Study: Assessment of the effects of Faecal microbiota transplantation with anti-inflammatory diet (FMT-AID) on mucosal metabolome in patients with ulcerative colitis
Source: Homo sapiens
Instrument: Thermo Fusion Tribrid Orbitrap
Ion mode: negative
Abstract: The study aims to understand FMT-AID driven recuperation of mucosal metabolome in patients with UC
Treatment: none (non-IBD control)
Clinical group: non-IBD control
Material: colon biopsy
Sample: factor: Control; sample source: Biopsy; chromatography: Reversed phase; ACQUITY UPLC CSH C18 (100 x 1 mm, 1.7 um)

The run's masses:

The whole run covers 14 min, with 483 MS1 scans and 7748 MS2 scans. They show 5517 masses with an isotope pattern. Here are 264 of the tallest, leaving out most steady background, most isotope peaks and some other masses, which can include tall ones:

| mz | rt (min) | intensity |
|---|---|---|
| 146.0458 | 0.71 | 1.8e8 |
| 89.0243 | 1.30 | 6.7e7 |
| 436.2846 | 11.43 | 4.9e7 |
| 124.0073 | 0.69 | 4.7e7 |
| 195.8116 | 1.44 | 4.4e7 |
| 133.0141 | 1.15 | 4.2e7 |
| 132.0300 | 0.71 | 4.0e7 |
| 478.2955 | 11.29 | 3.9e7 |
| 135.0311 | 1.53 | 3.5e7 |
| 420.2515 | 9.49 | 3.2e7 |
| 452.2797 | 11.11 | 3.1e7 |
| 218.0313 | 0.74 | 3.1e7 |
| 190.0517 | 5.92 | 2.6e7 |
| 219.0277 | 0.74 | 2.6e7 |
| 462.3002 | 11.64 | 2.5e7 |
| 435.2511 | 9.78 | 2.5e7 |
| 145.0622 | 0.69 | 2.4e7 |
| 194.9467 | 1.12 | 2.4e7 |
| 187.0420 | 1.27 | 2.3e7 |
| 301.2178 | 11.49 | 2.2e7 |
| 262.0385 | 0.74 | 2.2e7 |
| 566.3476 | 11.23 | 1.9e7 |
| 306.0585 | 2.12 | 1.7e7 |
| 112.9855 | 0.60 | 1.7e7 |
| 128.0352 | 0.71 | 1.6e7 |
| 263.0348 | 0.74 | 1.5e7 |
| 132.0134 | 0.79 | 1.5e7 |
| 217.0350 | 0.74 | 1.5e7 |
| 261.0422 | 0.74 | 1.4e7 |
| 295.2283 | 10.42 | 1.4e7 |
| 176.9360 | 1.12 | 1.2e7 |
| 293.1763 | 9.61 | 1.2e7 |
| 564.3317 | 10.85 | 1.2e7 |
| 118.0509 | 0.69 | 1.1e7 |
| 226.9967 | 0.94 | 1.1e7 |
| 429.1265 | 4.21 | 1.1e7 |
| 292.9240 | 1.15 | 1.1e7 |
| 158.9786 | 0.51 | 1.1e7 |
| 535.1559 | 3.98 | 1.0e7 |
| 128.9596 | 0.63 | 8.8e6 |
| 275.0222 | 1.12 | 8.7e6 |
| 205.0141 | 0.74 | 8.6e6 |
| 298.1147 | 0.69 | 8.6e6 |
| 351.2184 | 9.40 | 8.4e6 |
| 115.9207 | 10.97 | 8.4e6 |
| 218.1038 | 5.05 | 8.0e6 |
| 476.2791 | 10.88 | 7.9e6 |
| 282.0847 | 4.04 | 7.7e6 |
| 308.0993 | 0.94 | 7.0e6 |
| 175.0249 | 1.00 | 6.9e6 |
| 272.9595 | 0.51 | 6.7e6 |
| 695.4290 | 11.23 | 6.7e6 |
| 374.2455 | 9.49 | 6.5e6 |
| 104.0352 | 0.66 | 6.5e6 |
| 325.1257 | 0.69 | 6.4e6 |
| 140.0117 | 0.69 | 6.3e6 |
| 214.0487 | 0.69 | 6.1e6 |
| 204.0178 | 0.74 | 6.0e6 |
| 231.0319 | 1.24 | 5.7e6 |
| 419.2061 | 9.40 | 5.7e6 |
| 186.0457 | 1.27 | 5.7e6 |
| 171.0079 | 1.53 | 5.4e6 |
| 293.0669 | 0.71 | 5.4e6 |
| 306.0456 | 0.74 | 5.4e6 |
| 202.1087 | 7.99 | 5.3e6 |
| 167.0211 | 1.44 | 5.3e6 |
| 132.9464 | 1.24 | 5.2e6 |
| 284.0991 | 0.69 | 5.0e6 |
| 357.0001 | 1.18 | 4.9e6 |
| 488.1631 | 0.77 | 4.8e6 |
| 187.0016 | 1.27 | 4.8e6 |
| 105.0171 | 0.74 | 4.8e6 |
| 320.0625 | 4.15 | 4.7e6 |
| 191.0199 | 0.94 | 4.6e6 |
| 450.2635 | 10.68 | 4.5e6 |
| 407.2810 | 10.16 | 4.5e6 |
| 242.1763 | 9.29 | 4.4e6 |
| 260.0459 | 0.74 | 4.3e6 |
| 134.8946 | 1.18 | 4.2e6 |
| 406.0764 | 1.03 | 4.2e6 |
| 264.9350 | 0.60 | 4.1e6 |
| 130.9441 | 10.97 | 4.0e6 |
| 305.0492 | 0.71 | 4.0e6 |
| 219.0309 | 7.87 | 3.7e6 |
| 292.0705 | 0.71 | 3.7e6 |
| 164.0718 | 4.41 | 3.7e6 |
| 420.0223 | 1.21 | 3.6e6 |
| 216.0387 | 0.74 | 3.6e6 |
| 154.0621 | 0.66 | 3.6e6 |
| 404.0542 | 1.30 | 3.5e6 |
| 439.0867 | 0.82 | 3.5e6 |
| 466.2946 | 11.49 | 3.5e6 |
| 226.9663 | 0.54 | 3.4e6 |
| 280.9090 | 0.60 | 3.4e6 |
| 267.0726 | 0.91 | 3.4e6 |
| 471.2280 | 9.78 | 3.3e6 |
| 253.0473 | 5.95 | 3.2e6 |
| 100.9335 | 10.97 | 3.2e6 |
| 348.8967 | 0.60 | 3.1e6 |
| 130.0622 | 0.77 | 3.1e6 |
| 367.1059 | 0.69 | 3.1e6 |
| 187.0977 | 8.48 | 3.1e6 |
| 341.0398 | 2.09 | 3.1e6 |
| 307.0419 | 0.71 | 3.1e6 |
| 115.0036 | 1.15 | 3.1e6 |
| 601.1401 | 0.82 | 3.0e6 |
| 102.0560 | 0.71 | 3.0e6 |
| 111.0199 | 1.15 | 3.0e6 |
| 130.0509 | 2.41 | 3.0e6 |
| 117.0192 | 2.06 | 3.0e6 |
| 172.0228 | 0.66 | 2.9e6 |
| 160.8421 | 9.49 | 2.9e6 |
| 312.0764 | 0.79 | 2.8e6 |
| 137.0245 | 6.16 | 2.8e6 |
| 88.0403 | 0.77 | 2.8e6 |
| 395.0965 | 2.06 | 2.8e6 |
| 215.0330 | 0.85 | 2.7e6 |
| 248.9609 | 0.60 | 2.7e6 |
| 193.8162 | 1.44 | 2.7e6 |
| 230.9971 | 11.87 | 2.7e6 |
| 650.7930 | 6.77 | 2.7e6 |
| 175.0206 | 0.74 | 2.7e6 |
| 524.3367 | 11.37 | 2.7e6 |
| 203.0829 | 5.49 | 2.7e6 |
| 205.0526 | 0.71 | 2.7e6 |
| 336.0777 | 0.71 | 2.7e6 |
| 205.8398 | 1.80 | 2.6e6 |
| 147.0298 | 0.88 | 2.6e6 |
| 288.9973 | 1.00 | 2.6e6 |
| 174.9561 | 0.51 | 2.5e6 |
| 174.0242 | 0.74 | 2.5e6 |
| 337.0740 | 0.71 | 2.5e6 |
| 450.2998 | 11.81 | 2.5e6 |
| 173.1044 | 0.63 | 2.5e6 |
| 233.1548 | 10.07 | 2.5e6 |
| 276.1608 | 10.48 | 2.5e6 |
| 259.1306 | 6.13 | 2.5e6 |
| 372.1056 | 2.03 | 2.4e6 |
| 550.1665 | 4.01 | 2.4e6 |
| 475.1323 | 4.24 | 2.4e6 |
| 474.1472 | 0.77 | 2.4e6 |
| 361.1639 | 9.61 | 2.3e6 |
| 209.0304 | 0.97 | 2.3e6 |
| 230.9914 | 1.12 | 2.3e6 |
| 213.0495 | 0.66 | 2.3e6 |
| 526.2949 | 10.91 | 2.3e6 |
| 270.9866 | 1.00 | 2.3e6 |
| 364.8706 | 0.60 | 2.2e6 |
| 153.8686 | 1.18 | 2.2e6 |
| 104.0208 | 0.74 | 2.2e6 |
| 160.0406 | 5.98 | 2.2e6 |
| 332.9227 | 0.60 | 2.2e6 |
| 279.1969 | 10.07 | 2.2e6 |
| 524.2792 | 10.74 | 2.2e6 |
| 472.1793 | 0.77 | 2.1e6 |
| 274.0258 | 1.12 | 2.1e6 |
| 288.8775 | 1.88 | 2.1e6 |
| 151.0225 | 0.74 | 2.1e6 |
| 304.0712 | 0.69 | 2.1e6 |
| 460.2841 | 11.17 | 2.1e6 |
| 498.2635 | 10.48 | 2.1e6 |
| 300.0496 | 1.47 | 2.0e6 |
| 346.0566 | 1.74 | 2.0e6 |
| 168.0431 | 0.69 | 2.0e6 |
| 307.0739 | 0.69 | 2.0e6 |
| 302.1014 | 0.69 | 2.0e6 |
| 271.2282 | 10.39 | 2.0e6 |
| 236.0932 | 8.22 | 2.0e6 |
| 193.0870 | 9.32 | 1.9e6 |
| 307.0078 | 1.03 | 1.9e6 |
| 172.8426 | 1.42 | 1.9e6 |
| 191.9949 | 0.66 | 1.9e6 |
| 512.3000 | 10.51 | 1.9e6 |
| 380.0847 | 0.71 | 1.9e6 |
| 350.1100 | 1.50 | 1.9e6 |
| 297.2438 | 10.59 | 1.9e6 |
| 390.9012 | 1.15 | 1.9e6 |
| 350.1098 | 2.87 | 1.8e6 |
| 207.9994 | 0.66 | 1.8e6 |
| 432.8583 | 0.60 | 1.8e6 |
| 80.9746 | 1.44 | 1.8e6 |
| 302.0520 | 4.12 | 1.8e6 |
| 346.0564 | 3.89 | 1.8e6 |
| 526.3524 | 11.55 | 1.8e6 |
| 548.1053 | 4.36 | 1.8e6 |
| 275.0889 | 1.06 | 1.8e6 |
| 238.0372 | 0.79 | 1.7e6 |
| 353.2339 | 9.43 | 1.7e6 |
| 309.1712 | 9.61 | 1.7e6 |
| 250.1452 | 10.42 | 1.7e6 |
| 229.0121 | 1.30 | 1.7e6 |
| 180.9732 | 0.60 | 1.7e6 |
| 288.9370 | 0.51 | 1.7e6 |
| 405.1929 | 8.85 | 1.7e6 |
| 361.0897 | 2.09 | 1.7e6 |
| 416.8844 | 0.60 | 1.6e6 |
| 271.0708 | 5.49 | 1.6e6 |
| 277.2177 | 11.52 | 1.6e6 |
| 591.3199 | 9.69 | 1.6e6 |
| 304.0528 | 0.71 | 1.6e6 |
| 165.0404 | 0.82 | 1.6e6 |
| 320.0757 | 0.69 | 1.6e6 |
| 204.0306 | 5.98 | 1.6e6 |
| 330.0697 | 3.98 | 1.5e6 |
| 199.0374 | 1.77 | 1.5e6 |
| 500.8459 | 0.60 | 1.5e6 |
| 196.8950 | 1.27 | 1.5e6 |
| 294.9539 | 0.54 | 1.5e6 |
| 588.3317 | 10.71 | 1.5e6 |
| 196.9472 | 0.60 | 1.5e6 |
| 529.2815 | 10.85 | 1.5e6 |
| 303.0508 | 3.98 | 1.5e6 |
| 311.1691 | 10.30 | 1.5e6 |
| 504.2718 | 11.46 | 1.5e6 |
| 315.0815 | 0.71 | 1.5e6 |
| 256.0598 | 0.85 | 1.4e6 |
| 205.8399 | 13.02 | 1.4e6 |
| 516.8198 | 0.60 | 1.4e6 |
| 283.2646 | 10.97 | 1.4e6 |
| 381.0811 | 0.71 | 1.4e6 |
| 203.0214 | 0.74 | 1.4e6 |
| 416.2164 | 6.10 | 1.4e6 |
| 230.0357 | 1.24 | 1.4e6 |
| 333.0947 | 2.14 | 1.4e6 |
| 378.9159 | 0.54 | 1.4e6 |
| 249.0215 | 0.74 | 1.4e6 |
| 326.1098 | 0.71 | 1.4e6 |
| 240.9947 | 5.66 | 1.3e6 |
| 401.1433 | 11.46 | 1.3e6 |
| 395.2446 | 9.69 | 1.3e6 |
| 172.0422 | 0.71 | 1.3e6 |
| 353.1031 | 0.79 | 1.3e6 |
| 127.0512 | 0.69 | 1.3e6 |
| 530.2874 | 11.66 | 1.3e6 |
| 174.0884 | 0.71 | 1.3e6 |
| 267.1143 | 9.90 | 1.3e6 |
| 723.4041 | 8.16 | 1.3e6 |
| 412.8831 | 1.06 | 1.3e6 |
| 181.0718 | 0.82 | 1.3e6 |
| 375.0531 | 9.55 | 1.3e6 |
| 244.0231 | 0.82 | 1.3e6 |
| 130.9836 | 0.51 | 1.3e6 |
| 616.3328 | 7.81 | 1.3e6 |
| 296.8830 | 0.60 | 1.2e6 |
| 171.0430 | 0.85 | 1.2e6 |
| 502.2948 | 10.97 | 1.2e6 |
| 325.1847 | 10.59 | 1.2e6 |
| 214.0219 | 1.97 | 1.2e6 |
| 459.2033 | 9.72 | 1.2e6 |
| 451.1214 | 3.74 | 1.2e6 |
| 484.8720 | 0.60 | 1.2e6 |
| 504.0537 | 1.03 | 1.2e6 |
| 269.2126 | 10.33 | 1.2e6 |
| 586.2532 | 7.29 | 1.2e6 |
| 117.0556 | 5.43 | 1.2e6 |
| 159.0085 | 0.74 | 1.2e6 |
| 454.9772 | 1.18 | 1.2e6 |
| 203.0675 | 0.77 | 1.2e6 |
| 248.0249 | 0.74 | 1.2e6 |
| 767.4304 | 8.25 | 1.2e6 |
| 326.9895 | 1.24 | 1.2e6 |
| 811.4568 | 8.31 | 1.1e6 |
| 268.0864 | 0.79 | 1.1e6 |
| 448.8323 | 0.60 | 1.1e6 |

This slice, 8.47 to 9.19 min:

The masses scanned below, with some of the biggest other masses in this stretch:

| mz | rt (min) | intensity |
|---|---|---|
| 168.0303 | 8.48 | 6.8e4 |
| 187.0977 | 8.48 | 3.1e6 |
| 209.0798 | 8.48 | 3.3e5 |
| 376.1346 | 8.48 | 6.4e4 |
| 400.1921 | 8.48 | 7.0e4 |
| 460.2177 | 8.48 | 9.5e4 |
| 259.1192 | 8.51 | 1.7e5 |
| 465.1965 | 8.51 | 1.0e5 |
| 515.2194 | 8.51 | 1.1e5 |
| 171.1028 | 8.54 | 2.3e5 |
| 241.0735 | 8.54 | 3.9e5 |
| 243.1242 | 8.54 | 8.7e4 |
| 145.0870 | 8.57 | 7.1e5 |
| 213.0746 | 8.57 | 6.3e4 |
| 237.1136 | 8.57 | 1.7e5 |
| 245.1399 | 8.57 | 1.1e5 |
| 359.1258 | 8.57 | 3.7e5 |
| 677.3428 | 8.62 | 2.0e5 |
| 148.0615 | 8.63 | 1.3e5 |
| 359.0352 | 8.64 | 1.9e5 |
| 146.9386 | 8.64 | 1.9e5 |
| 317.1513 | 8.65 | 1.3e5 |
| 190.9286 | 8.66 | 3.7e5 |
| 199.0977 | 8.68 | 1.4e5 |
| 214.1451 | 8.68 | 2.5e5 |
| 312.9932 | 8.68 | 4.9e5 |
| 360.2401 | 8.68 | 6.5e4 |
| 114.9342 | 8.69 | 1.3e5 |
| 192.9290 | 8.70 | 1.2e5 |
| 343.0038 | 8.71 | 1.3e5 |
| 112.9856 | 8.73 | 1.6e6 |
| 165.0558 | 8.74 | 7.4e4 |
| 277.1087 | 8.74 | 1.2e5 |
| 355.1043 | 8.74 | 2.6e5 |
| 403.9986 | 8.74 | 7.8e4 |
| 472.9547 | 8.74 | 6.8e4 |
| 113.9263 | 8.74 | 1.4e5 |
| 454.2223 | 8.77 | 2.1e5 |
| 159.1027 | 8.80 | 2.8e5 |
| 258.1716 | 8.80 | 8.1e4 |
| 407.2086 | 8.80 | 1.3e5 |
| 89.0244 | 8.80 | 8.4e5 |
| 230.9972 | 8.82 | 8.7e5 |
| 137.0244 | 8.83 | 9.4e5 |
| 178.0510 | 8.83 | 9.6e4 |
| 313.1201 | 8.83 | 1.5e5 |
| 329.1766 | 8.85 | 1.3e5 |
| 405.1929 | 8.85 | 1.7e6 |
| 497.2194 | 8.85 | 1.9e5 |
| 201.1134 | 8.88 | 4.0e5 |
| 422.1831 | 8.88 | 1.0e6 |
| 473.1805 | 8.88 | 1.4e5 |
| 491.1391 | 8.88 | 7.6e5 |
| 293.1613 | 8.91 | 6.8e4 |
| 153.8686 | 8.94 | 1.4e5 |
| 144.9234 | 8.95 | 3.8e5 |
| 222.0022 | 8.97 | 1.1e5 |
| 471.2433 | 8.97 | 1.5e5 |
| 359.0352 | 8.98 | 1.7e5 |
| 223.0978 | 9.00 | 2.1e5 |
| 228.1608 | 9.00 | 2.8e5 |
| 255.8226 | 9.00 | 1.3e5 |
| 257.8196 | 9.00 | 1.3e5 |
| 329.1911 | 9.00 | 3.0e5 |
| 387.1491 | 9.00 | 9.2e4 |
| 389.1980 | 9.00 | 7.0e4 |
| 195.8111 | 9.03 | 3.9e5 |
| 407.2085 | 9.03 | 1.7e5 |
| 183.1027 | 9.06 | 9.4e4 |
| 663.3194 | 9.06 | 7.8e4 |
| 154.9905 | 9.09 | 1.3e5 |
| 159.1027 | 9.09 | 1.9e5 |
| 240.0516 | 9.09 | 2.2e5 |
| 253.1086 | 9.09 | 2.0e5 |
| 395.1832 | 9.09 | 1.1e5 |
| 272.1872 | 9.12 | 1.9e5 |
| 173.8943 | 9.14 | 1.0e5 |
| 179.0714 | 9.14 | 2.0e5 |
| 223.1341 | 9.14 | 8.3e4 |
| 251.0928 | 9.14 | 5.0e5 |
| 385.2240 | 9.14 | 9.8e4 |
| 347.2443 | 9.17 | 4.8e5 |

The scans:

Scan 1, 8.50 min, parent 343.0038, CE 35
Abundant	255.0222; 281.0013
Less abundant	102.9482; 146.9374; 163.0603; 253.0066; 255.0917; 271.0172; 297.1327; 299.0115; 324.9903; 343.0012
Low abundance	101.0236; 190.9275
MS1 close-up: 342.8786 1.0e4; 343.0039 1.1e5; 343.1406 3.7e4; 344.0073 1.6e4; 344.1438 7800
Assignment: Ion formula probably C15H7N2O6S-. Estimated probability 0.56.
Annotated peaks: 343.0012 C15H7N2O6S- (precursor); 271.0172 C13H7N2O3S- loss of C2O3; 255.0222 C13H7N2O2S- loss of C2O4

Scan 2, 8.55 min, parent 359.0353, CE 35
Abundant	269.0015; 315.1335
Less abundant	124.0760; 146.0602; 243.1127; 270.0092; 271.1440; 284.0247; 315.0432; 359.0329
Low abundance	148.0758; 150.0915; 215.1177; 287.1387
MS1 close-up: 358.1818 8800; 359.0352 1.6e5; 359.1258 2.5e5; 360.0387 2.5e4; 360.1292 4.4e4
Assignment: Formula: undetermined. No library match. The spectrum may be mixed.

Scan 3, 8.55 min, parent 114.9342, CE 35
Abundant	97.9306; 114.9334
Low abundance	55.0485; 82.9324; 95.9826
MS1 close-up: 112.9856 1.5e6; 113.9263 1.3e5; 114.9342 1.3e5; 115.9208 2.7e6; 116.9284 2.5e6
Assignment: Likely inorganic or metal-containing ion. Estimated probability 0.65.

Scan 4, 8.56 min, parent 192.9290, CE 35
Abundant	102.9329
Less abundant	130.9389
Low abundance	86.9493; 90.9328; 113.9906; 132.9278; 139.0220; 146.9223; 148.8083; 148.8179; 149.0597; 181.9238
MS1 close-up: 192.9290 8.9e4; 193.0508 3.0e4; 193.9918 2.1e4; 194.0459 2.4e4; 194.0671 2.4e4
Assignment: Likely inorganic or metal-containing ion. Estimated probability 0.80.

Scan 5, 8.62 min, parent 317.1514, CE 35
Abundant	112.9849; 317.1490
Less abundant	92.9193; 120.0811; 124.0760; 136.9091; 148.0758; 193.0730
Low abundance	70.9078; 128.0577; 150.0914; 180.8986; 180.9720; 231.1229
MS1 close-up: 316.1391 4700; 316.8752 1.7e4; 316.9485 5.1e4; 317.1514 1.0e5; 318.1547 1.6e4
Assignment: Ion formula probably C17H21N2O4-. This scan alone may not settle the call.

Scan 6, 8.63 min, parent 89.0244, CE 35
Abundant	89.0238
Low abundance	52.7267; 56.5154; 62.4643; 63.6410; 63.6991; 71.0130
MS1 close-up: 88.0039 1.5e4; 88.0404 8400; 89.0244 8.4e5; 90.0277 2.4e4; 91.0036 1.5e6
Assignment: Composition C3H5O3-; not identified further. This scan alone may not settle the call.

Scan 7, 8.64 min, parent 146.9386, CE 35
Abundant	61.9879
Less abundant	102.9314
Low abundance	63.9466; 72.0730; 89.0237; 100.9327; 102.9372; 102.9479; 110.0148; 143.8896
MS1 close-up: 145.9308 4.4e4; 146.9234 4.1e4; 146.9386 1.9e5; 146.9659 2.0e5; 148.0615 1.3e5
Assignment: Formula: undetermined. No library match. The spectrum may be mixed.

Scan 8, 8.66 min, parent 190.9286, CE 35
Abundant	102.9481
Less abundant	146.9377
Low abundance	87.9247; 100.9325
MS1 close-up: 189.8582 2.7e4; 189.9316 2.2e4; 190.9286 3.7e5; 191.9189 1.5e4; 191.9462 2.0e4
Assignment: Likely inorganic or metal-containing ion. Estimated probability 0.80.

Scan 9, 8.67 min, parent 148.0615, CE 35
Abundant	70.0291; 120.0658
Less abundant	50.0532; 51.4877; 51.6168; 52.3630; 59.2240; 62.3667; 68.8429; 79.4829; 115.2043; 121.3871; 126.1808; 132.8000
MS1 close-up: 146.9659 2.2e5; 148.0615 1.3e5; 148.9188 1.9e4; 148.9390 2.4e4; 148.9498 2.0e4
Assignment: Ion formula probably C5H10NO4-. Much of the strong signal is not assigned to this ion.

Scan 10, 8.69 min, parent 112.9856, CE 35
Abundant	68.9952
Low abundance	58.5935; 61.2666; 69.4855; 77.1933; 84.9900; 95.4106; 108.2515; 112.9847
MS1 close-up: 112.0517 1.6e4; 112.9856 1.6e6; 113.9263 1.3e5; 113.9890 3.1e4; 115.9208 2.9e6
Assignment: [M-H]- of C2HF3O2, probably Trifluoroacetic acid, O=C(O)C(F)(F)F. Estimated probability 0.81.
Annotated peaks: 112.9847 C2F3O2- (precursor); 84.9900 CF3O- loss of CO; 68.9952 CF3- loss of CO2
Structure candidates for C2HF3O2 [M-H]-, most likely first: Trifluoroacetic acid, O=C(O)C(F)(F)F (81%); none of these (19%)

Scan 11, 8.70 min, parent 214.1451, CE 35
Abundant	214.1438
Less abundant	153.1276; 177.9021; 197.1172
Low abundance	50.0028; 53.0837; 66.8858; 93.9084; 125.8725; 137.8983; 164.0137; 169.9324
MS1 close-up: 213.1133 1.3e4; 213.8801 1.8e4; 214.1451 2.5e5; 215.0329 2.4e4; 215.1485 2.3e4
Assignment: Ion formula probably C11H20NO3-. This scan alone may not settle the call.

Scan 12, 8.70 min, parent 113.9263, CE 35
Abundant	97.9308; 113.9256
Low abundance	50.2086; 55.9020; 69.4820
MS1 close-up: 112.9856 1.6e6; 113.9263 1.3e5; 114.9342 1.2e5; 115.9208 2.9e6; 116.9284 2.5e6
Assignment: Likely inorganic or metal-containing ion. This scan alone may not settle the call. Estimated probability 0.78.

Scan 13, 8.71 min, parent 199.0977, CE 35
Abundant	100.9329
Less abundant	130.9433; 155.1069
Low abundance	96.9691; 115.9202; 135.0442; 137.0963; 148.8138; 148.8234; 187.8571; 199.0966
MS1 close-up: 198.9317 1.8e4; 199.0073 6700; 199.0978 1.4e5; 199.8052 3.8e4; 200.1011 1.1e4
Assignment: Ion C10H15O4-, likely [M-H]- of C10H16O4; structure open. Much of the strong signal is not assigned to this ion.

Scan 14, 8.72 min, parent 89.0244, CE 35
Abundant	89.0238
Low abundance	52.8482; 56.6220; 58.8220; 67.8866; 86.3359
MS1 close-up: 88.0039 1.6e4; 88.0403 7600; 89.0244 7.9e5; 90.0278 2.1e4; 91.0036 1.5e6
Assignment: Composition C3H5O3-; not identified further. This scan alone may not settle the call.

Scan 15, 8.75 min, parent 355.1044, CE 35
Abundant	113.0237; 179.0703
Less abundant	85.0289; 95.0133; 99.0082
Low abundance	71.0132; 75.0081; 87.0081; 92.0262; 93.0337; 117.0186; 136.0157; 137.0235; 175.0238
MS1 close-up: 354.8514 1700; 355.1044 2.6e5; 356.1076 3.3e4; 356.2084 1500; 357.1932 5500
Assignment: Ion C16H19O9-, likely [M-H]- of C16H20O9; structure open. Estimated probability 0.99. Likely class: Organooxygen compounds.
Annotated peaks: 179.0703 C10H11O3-; 175.0238 C6H7O6-; 137.0235 C7H5O3-; 136.0157 C7H4O3-•; 117.0186 C4H5O4-; 113.0237 C5H5O3-; 99.0082 C4H3O3-; 95.0133 C5H3O2-; 93.0337 C6H5O-; 87.0081 C3H3O3-; 85.0289 C4H5O2-; 75.0081 C2H3O3-; 71.0132 C3H3O2-
Structure candidates for C16H20O9 [M-H]-, most likely first: CCCOC(=O)c1ccc(OC2OC(C(=O)O)C(O)C(O)C2O)cc1 (in silico) (15%); CC(C)OC(=O)c1ccc(OC2OC(C(=O)O)C(O)C(O)C2O)cc1 (in silico) (3%); none of these (82%)

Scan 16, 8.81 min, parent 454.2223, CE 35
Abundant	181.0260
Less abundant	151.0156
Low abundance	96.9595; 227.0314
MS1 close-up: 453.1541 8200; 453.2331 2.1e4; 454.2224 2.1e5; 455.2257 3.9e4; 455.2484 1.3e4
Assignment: Ion C19H37NO9P-; neutral C19H38NO9P, RDBE 2; structure open.
Annotated peaks: 181.0260 C5H10O5P-; 151.0156 C4H8O4P-

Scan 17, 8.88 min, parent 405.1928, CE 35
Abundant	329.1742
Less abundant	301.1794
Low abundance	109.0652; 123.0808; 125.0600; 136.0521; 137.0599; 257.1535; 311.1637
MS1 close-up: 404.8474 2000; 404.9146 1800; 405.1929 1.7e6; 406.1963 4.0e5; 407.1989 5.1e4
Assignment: [M+HCOO]-, C21H28O5, CC12CCC(=O)C=C1CCC1C2C(=O)CC2(C)C1CCC2(O)C(=O)CO, Cortisone [level 2]. Belongs to Steroids and steroid derivatives.
Annotated peaks: 329.1742 C20H25O4- loss of C2H4O3; 311.1637 C20H23O3- loss of C2H6O4; 301.1794 C19H25O3-; 257.1535 C17H21O2-; 137.0599 C8H9O2-; 125.0600 C7H9O2-; 123.0808 C8H11O-; 109.0652 C7H9O-

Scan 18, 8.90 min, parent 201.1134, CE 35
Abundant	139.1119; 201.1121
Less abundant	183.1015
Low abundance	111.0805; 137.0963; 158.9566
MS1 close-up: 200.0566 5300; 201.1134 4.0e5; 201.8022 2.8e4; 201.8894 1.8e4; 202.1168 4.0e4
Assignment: Ion C10H17O4-, likely [M-H]- of C10H18O4; structure open. Estimated probability 0.99. Likely class: Fatty Acyls.
Annotated peaks: 201.1121 C10H17O4- (precursor); 183.1015 C10H15O3- loss of H2O; 139.1119 C9H15O- loss of CH2O3

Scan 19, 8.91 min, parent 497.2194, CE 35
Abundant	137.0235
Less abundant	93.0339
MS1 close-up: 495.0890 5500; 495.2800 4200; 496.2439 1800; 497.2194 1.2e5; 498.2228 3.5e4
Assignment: Ion formula probably C28H33O8-. Estimated probability 0.59.
Annotated peaks: 137.0235 C7H5O3-; 93.0339 C6H5O-

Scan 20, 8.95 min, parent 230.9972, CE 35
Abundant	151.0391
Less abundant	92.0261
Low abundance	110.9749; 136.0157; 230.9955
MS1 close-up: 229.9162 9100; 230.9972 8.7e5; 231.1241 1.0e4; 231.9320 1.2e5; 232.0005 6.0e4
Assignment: Ion C8H7O6S-, likely [M-H]- of C8H8O6S; structure open. Estimated probability 1.00.
Annotated peaks: 230.9955 C8H7O6S- (precursor); 151.0391 C8H7O3- loss of SO3; 136.0157 C7H4O3-•; 92.0261 C6H4O-•
Structure candidates for C8H8O6S [M-H]-, most likely first: methyl-4-hydroxybenzoate O-sulfate, COC(=O)c1ccc(OS(=O)(=O)O)cc1 (49%); Vanillin-4-sulfate, COc1cc(C=O)ccc1OS(=O)(=O)O (4%); COC(=O)c1cccc(OS(=O)(=O)O)c1 (in silico) (3%); none of these (44%)

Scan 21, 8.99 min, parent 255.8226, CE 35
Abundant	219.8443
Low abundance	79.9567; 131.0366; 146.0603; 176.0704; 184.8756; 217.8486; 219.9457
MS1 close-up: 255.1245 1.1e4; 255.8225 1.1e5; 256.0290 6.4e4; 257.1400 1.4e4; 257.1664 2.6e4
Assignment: Likely inorganic or metal-containing ion. Estimated probability 0.80. The spectrum may be mixed.

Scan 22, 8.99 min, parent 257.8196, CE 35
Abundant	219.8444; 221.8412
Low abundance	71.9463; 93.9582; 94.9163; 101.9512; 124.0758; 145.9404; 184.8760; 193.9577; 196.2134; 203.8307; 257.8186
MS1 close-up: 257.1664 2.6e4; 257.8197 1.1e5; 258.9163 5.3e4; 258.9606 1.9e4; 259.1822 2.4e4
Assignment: Likely inorganic or metal-containing ion. Estimated probability 0.80.

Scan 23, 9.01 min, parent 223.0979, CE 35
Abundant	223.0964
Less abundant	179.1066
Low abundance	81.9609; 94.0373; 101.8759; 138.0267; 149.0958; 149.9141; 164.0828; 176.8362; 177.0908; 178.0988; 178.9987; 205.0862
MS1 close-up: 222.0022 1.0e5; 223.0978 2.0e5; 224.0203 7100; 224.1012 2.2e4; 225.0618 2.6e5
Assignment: Composition C12H15O4-; not identified further. Estimated probability 0.99.
Annotated peaks: 223.0964 C12H15O4- (precursor); 205.0862 C12H13O3- loss of H2O; 179.1066 C11H15O2- loss of CO2; 178.0988 C11H14O2-•; 177.0908 C11H13O2- loss of CH2O2; 149.0958 C10H13O- loss of C2H2O3

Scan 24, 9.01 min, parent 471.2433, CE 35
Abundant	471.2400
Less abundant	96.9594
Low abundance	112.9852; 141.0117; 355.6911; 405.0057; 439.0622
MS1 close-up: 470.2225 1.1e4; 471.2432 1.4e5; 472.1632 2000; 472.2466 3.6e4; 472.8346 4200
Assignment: Ion formula probably C24H39O7S-. Estimated probability 0.72. Likely class: Steroids and steroid derivatives.
Annotated peaks: 471.2400 C24H39O7S- (precursor); 96.9594 HO4S-
Structure candidates for C24H40O7S [M-H]-, most likely first: Ursodeoxycholic acid 3-sulfate, CC(CCC(=O)O)C1CCC2C3C(O)CC4CC(OS(=O)(=O)O)CCC4(C)C3CCC12C (17%); CC(CCCOS(=O)(=O)O)C1CCCC2C1C(O)CC1C2C(O)CC2CC(=O)CCC21C (9%); Chenodeoxycholic acid sulfate, CC(CCC(=O)O)C1CCC2C3C(OS(=O)(=O)O)CC4CC(O)CCC4(C)C3CCC12C (7%); CC(CCC(=O)O)C1CCC2C3CCC4CC(O)(OS(=O)(=O)O)CCC4(C)C3CCC12C (7%); 3-Ketopetromyzonol sulfate, CC(CCCOS(=O)(=O)O)C1CCC2C3C(O)CC4CC(=O)CCC4(C)C3CC(O)C12C (6%); none of these (54%)

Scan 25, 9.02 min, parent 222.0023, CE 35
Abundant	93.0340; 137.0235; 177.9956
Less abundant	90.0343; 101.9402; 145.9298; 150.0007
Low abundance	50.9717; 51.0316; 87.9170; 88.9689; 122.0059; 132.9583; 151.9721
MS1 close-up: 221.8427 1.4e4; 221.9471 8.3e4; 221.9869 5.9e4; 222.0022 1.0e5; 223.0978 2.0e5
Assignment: Formula: undetermined. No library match. The spectrum may be mixed.

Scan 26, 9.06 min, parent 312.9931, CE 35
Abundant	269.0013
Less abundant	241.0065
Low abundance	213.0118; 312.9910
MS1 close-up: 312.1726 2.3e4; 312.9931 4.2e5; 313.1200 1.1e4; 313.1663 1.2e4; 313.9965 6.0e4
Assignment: Ion C14H5N2O5S-, likely [M-H]- of C14H6N2O5S; structure open. Estimated probability 0.72.

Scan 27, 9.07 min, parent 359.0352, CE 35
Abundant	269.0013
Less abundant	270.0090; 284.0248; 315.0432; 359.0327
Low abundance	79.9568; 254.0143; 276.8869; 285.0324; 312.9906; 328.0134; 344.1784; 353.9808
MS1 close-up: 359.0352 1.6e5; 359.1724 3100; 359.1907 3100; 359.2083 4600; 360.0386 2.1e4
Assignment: Losses from the precursor: CO2 to 315.0432. Formula candidates: C16H11N2O6S- 0.89. Top candidate: [M-H]- of C16H12N2O6S. If C16H11N2O6S-: assigned ions: 315.0432 C15H11N2O4S-, 285.0324 C14H9N2O3S-. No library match.

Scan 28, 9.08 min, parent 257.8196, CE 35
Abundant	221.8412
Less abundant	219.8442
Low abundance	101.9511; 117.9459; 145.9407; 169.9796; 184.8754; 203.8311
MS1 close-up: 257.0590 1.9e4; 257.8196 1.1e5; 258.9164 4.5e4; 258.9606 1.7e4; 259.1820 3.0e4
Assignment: Likely inorganic or metal-containing ion. Estimated probability 0.80.

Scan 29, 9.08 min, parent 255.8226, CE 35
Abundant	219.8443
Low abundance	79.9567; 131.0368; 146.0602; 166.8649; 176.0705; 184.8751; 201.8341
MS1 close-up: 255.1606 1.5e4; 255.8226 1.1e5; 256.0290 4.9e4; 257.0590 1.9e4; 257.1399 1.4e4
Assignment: Likely inorganic or metal-containing ion. Estimated probability 0.80.

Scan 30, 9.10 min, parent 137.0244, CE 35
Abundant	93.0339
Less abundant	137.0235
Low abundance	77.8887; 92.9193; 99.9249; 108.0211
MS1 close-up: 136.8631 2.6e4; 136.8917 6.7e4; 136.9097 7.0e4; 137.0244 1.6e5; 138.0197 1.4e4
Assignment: Ion C7H5O3-, likely [M-H]- of C7H6O3; structure open. Estimated probability 0.82. The spectrum may be mixed.
Annotated peaks: 137.0235 C7H5O3- (precursor); 93.0339 C6H5O- loss of CO2
Structure candidates for C7H6O3 [M-H]-, most likely first: Salicylic acid, O=C(O)c1ccccc1O (28%); 4-Hydroxybenzoic acid, O=C(O)c1ccc(O)cc1 (15%); O=C(O)C1=CC(=CO)C=C1 (9%); 3-hydroxybenzoic acid, O=C(O)c1cccc(O)c1 (9%); none of these (39%)

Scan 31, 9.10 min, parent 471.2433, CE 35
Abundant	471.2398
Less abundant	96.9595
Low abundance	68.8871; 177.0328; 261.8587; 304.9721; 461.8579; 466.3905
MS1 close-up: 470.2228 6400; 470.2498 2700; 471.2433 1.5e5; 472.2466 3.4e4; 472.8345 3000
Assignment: Ion C24H39O7S-, likely [M-H]- of C24H40O7S; structure open. Estimated probability 0.78. Likely class: Steroids and steroid derivatives.
Annotated peaks: 471.2398 C24H39O7S- (precursor); 96.9595 HO4S-
Structure candidates for C24H40O7S [M-H]-, most likely first: Ursodeoxycholic acid 3-sulfate, CC(CCC(=O)O)C1CCC2C3C(O)CC4CC(OS(=O)(=O)O)CCC4(C)C3CCC12C (17%); CC(CCC(=O)O)C1CCC2C3CCC4CC(O)(OS(=O)(=O)O)CCC4(C)C3CCC12C (10%); Chenodeoxycholic acid sulfate, CC(CCC(=O)O)C1CCC2C3C(OS(=O)(=O)O)CC4CC(O)CCC4(C)C3CCC12C (9%); 3-Ketopetromyzonol sulfate, CC(CCCOS(=O)(=O)O)C1CCC2C3C(O)CC4CC(=O)CCC4(C)C3CC(O)C12C (7%); CC(CCC(=O)O)C1CCC2C3CCC4CC(OS(=O)(=O)O)CCC4(C)C3CC(O)C12C (6%); none of these (51%)

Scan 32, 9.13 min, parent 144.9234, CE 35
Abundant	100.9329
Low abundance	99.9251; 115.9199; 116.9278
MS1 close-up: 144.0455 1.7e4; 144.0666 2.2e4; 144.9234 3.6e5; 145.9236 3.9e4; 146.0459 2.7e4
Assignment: Likely inorganic or metal-containing ion. Estimated probability 0.80.

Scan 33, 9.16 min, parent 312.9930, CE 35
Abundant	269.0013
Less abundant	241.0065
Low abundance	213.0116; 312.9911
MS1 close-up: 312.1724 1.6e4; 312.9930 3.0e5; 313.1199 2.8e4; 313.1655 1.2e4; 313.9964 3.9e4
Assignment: Ion C14H5N2O5S-, likely [M-H]- of C14H6N2O5S; structure open. Estimated probability 0.72.

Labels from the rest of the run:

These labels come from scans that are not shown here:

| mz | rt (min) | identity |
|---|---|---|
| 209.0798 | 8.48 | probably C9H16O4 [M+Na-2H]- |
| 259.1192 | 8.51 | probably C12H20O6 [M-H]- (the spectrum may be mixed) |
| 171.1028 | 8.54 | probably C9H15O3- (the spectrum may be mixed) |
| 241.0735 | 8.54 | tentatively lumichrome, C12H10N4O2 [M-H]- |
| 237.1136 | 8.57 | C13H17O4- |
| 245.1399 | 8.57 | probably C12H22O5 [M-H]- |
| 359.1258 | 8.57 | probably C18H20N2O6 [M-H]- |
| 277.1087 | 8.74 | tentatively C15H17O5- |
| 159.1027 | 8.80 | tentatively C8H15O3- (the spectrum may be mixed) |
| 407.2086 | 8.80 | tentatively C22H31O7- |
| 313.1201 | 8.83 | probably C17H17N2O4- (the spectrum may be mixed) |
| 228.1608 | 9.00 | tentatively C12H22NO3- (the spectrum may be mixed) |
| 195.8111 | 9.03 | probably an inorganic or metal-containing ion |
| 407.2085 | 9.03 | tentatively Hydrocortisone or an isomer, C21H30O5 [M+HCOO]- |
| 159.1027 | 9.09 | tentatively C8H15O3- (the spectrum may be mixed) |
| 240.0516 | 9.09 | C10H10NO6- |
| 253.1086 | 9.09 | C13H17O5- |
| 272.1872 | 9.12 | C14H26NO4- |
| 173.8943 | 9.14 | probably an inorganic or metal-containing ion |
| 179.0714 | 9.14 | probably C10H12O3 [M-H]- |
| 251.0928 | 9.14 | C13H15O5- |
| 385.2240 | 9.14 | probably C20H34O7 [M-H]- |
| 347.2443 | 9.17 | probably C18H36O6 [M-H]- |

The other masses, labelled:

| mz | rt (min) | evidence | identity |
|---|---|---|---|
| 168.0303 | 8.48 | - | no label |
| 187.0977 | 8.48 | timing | probably [M-H]- of the molecule that gives 209.0798 (C9H16O4) |
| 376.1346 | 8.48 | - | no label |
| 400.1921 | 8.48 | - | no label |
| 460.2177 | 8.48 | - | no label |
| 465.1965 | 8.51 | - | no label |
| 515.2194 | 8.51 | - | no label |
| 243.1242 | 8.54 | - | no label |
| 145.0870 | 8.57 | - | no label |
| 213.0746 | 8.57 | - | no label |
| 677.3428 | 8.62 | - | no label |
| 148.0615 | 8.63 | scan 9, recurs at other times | tentatively C5H10NO4- (the spectrum may be mixed) (perhaps background, or a peak's tail) |
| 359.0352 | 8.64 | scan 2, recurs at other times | no label (perhaps background, or a peak's tail) |
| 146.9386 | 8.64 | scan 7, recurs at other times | no label (perhaps background, or a peak's tail) |
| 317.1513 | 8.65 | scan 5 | tentatively C17H21N2O4- |
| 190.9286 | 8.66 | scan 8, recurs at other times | probably an inorganic or metal-containing ion (perhaps background, or a peak's tail) |
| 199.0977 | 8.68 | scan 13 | probably C10H16O4 [M-H]- (the spectrum may be mixed) |
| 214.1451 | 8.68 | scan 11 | tentatively C11H20NO3- |
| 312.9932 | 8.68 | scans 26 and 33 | probably C14H6N2O5S [M-H]- |
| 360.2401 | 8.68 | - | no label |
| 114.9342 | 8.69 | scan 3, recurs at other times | probably an inorganic or metal-containing ion (perhaps background, or a peak's tail) |
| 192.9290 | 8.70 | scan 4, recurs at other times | probably an inorganic or metal-containing ion (perhaps background, or a peak's tail) |
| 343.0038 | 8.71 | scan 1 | tentatively C15H7N2O6S- |
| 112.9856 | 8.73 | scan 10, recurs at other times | likely Trifluoroacetic acid, C2HF3O2 [M-H]-, usually a lab contaminant (perhaps background, or a peak's tail) |
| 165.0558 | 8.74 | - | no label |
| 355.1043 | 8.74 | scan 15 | probably C16H20O9 [M-H]- |
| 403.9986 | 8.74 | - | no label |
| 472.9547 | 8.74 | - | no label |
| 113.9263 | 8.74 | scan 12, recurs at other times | probably an inorganic or metal-containing ion (perhaps background, or a peak's tail) |
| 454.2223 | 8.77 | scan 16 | C19H37NO9P- |
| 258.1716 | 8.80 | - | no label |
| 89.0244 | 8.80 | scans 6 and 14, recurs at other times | probably C3H5O3- (perhaps background, or a peak's tail) |
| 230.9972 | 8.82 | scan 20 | probably C8H8O6S [M-H]- |
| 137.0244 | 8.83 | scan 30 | probably C7H6O3 [M-H]- (the spectrum may be mixed) |
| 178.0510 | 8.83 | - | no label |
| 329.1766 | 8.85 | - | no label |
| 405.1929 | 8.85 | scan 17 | putatively Cortisone, C21H28O5 [M+HCOO]- |
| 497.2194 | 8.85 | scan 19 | tentatively C28H33O8- |
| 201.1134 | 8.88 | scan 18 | probably C10H18O4 [M-H]- |
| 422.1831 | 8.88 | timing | probably [M+NO3]- of the molecule that gives 405.1929 (putatively Cortisone) |
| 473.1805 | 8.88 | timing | probably [M+HCOO+HCOONa]- of the molecule that gives 405.1929 (putatively Cortisone) |
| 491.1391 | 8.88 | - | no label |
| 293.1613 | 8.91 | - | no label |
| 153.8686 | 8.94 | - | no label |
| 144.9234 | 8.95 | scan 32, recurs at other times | probably an inorganic or metal-containing ion (perhaps background, or a peak's tail) |
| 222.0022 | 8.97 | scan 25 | no label |
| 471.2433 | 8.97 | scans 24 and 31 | probably C24H40O7S [M-H]- |
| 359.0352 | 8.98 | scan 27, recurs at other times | no label (perhaps background, or a peak's tail) |
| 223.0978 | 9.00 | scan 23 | C12H15O4- |
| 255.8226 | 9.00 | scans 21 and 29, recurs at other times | probably an inorganic or metal-containing ion (perhaps background, or a peak's tail) |
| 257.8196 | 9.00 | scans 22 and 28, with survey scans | probably an isotope peak of 255.8226 |
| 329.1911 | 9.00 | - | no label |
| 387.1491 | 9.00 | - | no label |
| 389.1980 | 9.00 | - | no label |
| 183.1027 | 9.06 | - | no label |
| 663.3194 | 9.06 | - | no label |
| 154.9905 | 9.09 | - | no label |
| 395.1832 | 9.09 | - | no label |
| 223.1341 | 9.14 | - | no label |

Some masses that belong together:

- At 8.48 min, 2 masses probably come from one molecule, C9H16O4: 209.0798 [M+Na-2H]- and 187.0977 [M-H]-.
- At 8.85 min, 3 masses probably come from one molecule, putatively Cortisone (C21H28O5): 405.1929 [M+HCOO]-, 422.1831 [M+NO3]- and 473.1805 [M+HCOO+HCOONa]-.